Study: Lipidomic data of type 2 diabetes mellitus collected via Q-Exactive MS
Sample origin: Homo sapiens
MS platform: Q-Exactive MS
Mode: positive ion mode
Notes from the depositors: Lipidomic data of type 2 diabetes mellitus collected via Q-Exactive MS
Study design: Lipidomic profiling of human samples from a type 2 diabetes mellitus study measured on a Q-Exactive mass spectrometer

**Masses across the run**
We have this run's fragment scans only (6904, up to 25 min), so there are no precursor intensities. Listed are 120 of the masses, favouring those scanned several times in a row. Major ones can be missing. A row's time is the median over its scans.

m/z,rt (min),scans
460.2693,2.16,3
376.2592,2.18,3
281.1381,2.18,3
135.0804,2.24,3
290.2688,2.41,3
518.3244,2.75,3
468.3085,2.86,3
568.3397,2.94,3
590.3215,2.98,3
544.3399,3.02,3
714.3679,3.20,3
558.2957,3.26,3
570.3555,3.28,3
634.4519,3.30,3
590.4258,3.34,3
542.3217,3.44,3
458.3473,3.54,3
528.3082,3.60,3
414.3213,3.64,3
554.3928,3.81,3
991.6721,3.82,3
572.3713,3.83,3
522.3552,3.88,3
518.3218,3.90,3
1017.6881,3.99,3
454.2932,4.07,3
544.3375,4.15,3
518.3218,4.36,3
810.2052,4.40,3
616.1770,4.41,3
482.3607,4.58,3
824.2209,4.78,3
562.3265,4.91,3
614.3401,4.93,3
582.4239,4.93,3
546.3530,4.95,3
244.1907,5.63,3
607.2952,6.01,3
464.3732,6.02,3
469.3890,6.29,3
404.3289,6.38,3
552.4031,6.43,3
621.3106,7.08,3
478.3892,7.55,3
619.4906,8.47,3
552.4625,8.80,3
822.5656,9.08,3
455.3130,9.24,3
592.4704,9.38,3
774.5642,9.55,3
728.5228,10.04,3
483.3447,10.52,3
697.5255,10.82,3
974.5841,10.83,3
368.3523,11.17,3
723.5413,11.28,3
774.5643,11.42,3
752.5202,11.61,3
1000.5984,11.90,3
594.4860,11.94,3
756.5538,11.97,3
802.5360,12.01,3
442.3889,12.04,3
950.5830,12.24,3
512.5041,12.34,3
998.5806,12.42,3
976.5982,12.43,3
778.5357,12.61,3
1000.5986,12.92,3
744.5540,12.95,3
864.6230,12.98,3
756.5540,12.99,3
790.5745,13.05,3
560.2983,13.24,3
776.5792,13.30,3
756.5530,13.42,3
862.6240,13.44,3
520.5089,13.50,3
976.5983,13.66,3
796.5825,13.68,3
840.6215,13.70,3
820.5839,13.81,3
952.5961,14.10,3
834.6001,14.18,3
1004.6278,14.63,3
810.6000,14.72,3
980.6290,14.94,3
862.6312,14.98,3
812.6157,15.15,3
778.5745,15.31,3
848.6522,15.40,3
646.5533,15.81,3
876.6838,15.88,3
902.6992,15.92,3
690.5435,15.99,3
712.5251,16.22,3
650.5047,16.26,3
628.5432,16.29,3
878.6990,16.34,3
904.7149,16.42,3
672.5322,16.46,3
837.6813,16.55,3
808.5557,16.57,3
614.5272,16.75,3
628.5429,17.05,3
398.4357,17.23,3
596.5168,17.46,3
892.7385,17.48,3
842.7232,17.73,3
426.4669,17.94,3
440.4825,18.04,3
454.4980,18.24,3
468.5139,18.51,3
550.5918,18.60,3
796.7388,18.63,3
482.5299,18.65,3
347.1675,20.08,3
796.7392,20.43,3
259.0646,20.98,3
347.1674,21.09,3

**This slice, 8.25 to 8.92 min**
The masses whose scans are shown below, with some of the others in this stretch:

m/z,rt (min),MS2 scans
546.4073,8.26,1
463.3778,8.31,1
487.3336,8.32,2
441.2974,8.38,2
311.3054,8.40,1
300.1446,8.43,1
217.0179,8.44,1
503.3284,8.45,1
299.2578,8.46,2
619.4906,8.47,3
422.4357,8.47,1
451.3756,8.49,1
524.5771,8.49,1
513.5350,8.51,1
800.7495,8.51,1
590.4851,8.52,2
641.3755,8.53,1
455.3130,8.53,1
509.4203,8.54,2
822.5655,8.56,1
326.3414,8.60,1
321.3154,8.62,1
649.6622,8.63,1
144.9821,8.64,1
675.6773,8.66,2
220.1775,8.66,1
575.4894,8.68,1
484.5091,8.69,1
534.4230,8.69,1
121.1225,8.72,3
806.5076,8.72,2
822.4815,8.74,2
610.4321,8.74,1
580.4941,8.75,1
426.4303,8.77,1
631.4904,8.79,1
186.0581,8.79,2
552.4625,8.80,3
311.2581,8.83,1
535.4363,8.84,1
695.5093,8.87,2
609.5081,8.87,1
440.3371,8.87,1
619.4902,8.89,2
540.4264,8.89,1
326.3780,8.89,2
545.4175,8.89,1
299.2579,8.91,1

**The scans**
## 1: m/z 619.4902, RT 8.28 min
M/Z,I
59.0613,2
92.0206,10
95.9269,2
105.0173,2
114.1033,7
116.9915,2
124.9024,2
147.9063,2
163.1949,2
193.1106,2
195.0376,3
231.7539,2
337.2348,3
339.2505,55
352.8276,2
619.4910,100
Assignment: Best ion formula, uncertain: C36H68NaO6+. This scan alone may not settle the call. (p = 0.84).
Peak assignments:
  339.2505 C18H36NaO4+
  619.4910 C36H68NaO6+ (precursor)

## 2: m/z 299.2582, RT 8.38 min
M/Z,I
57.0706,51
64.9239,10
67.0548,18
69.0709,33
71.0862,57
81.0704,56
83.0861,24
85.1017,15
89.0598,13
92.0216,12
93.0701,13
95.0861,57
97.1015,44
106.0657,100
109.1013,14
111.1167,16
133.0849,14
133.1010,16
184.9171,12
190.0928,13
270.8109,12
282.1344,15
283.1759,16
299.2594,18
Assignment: Ion formula C18H35O3+; adduct and structure open. (p = 1.00).
Peak assignments:
  57.0706 C4H9+
  67.0548 C5H7+
  69.0709 C5H9+
  71.0862 C5H11+
  81.0704 C6H9+
  83.0861 C6H11+
  85.1017 C6H13+
  93.0701 C7H9+
  95.0861 C7H11+
  97.1015 C7H13+
  109.1013 C8H13+ loss of C10H22O3
  111.1167 C8H15+ loss of C10H20O3
  133.1010 C10H13+
  299.2594 C18H35O3+ (precursor)
Candidates, with the chance of each:
  FA 18:1+1O, CCCCCCCCC1OC1CCCCCCCC(=O)O as [M+H]+, p=0.25
  9,10-Dihydroxystearic acid, CCCCCCCCC(O)C(O)CCCCCCCC(=O)O as [M+H-H2O]+, p=0.05
  other, p=0.70

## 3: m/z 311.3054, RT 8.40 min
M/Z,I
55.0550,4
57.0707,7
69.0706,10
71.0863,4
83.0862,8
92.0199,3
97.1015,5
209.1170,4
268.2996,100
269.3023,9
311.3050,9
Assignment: Ion formula C19H39N2O+; adduct and structure open.

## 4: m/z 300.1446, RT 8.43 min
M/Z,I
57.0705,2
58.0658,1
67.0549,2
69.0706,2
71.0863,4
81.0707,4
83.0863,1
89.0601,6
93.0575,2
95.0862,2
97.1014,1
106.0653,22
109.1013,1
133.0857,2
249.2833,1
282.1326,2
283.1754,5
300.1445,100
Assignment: Best ion formula, uncertain: C14H22NO6+. This scan alone may not settle the call. (p = 0.74).
Peak assignments:
  57.0705 C4H9+
  58.0658 C3H8N+
  67.0549 C5H7+
  69.0706 C5H9+
  71.0863 C5H11+
  81.0707 C6H9+
  83.0863 C6H11+
  89.0601 C4H9O2+
  93.0575 C6H7N+•
  95.0862 C7H11+
  97.1014 C7H13+
  106.0653 C7H8N+ loss of C7H14O6
  109.1013 C8H13+ loss of C6H9NO6
  133.0857 C6H13O3+ loss of C8H9NO3
  300.1445 C14H22NO6+ (precursor)

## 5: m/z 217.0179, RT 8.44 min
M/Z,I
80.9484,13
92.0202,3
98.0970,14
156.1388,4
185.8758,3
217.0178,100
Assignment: Reads as inorganic or metal-containing ion. This scan alone may not settle the call. (p = 0.78)

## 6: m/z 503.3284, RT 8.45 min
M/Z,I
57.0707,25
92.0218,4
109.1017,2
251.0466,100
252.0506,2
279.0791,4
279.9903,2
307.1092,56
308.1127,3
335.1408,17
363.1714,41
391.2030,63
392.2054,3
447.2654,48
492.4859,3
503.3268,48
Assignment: [M+H]+ of C30H47O4P; best candidate, uncertain: bis(2,4-ditert-butylphenyl) ethyl phosphate, CCOP(=O)(Oc1ccc(C(C)(C)C)cc1C(C)(C)C)Oc1ccc(C(C)(C)C)cc1C(C)(C)C.

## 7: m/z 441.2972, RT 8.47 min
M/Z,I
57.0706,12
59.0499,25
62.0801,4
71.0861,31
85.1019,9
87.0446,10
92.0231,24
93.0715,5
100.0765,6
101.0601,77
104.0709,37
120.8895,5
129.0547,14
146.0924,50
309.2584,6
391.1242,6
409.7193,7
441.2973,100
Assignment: Tentatively Diisononyl phthalate, CC(C)CCCCCCOC(=O)c1ccccc1C(=O)OCCCCCCC(C)C or a related isomer (C26H42O4, [M+Na]+). This ion alone may not settle the call. (p = 0.68).
Peak assignments:
  57.0706 C4H9+
  59.0499 C3H7O+
  71.0861 C5H11+
  85.1019 C6H13+
  87.0446 C4H7O2+
  101.0601 C5H9O2+
  129.0547 C6H9O3+
  309.2584 C23H33+
  441.2973 C26H42NaO4+ (precursor)

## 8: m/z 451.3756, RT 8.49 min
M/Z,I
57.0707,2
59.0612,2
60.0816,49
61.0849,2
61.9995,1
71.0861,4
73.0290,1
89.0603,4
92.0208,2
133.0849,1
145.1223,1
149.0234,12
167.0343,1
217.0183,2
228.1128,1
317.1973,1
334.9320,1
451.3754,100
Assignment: By mass alone: 149.0234 C8H5O3+, 89.0603 C4H9O2+, 71.0861 C5H11+. Commonly read as 149.0234 (phthalate), though other structures fit. No formula scored well. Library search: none.

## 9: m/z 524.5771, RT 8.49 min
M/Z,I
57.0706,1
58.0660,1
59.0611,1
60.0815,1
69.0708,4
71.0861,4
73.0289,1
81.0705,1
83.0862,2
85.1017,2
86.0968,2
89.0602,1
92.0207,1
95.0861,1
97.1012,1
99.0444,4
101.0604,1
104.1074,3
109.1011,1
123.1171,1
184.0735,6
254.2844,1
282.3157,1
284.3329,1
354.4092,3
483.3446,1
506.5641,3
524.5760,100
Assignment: By mass alone: 123.1171 C9H15+, 109.1011 C8H13+, 104.1074 C5H14NO+, 101.0604 C5H9O2+, 99.0444 C5H7O2+, 97.1012 C7H13+, 95.0861 C7H11+, 89.0602 C4H9O2+, 86.0968 C5H12N+, 85.1017 C6H13+, 83.0862 C6H11+, 81.0705 C6H9+, 73.0289 C3H5O2+, 71.0861 C5H11+. Commonly read as 104.1074 (choline), 89.0602 (polyethylene glycol unit), though other structures fit. No formula scored well. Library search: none.

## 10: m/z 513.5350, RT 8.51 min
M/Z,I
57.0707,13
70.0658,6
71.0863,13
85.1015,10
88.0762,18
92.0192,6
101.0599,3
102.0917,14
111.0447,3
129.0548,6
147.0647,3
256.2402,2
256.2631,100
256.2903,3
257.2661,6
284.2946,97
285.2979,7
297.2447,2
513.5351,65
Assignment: By mass alone: 129.0548 C6H9O3+, 102.0917 C5H12NO+, 88.0762 C4H10NO+, 85.1015 C6H13+, 70.0658 C4H8N+. No formula scored well. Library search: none.

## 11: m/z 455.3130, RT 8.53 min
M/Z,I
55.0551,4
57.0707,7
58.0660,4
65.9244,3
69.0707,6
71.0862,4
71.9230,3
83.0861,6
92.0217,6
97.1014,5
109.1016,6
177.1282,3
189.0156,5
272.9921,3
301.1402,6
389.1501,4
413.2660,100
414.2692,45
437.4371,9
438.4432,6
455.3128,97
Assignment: Best ion formula, uncertain: C27H44NaO4+.

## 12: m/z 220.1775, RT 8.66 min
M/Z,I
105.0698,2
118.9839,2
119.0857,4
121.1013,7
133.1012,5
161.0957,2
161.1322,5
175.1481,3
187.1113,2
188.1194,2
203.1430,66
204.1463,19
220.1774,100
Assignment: No formula scored well. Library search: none.

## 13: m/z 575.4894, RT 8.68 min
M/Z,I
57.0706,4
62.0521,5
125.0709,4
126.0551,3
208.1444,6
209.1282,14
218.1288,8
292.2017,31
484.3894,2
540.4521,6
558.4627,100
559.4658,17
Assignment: Ion C34H63N4O3+, likely [M+NH4]+ of C34H59N3O3; structure open.

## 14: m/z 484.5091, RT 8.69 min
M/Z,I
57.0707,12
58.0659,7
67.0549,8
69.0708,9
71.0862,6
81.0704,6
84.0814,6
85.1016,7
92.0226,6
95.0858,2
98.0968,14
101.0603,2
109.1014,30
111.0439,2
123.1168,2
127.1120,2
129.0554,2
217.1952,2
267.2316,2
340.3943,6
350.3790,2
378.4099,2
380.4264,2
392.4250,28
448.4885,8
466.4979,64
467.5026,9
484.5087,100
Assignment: Ion C31H66NO2+, likely [M+H]+ of C31H65NO2; structure open. (p = 0.89).
Peak assignments:
  57.0707 C4H9+
  58.0659 C3H8N+
  67.0549 C5H7+
  69.0708 C5H9+
  71.0862 C5H11+
  81.0704 C6H9+
  84.0814 C5H10N+
  85.1016 C6H13+
  98.0968 C6H12N+
  109.1014 C8H13+
  340.3943 C23H50N+ loss of C8H16O2
  448.4885 C31H62N+ loss of 2 H2O
  484.5087 C31H66NO2+ (precursor)

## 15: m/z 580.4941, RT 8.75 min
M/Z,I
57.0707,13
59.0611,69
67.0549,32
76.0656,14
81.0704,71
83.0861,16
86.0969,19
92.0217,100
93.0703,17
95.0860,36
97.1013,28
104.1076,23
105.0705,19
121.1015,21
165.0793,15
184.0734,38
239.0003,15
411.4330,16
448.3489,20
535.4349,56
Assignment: By mass alone: 121.1015 C9H13+, 105.0705 C8H9+, 104.1076 C5H14NO+, 97.1013 C7H13+, 95.0860 C7H11+, 93.0703 C7H9+, 86.0969 C5H12N+, 83.0861 C6H11+, 81.0704 C6H9+, 67.0549 C5H7+. Commonly read as 104.1076 (choline), though other structures fit. No formula scored well. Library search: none.

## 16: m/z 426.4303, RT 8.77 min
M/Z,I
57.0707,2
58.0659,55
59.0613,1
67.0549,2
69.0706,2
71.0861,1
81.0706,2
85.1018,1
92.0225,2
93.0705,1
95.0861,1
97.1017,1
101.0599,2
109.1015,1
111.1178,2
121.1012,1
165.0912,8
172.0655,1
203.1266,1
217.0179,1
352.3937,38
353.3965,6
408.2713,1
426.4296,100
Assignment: Best ion formula, uncertain: C27H56NO2+. (p = 0.81).
Peak assignments:
  58.0659 C3H8N+
  69.0706 C5H9+
  352.3937 C24H50N+ loss of C3H6O2
  426.4296 C27H56NO2+ (precursor)

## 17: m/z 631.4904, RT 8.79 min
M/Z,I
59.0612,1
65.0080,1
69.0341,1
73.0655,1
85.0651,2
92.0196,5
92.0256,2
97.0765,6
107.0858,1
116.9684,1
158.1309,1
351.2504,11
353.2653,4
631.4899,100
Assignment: Best ion formula, uncertain: C37H68NaO6+. This ion alone may not settle the call.

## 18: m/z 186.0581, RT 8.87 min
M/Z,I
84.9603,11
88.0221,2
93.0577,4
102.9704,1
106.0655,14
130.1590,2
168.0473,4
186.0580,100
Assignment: Best ion formula, uncertain: C8H12NO2S+. This spectrum alone may not be enough to confirm it. (p = 0.84).
Peak assignments:
  88.0221 C3H6NS+ loss of C5H6O2
  93.0577 C6H7N+•
  106.0655 C7H8N+ loss of CH4O2S
  168.0473 C8H10NOS+ loss of H2O
  186.0580 C8H12NO2S+ (precursor)

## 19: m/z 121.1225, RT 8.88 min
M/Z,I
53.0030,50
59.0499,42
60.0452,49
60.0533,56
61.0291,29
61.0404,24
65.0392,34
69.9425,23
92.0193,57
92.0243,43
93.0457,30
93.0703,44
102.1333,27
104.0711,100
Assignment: No formula scored well. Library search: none.

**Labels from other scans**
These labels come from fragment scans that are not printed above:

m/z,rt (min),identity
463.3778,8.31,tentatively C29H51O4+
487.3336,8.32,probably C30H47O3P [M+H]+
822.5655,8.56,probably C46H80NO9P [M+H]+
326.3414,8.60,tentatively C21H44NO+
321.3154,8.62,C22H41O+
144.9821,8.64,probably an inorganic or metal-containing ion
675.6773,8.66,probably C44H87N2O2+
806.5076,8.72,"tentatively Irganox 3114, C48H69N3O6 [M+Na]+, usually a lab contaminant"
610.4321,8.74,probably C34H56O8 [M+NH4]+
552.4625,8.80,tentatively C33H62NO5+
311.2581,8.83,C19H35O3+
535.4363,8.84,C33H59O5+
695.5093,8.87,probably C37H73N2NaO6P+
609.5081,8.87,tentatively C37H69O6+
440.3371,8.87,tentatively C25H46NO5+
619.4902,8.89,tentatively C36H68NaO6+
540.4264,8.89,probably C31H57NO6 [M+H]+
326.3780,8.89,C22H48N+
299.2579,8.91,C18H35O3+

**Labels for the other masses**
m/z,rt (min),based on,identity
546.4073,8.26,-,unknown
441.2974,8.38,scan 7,"tentatively Diisononyl phthalate or an isomer, C26H42O4 [M+Na]+, usually a lab contaminant"
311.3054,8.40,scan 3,probably C19H39N2O+
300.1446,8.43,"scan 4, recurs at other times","tentatively C14H22NO6+ (perhaps background, or a peak's tail)"
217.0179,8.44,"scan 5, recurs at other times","probably an inorganic or metal-containing ion (perhaps background, or a peak's tail)"
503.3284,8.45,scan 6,"tentatively bis(2,4-ditert-butylphenyl) ethyl phosphate, C30H47O4P [M+H]+, usually a lab contaminant"
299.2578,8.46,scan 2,C18H35O3+
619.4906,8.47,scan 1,tentatively C36H68NaO6+
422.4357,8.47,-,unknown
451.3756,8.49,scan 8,unknown
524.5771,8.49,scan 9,unknown
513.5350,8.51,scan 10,unknown
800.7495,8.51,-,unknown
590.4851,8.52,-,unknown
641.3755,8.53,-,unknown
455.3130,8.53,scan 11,tentatively C27H44NaO4+
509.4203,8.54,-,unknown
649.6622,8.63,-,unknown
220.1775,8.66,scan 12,unknown
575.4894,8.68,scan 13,probably C34H59N3O3 [M+NH4]+
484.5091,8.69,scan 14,probably C31H65NO2 [M+H]+
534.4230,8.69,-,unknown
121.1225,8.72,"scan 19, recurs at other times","unknown (perhaps background, or a peak's tail)"
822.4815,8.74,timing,"probably [M+K]+ of the molecule that gives 806.5076 (tentatively Irganox 3114), usually a lab contaminant"
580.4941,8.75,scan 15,unknown
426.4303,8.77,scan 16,tentatively C27H56NO2+
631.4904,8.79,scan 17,tentatively C37H68NaO6+
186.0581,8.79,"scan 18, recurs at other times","tentatively C8H12NO2S+ (perhaps background, or a peak's tail)"
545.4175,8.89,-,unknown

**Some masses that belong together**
- At 8.72 min, 2 masses probably come from one molecule, tentatively Irganox 3114 (C48H69N3O6), usually a lab contaminant: 806.5076 [M+Na]+ and 822.4815 [M+K]+.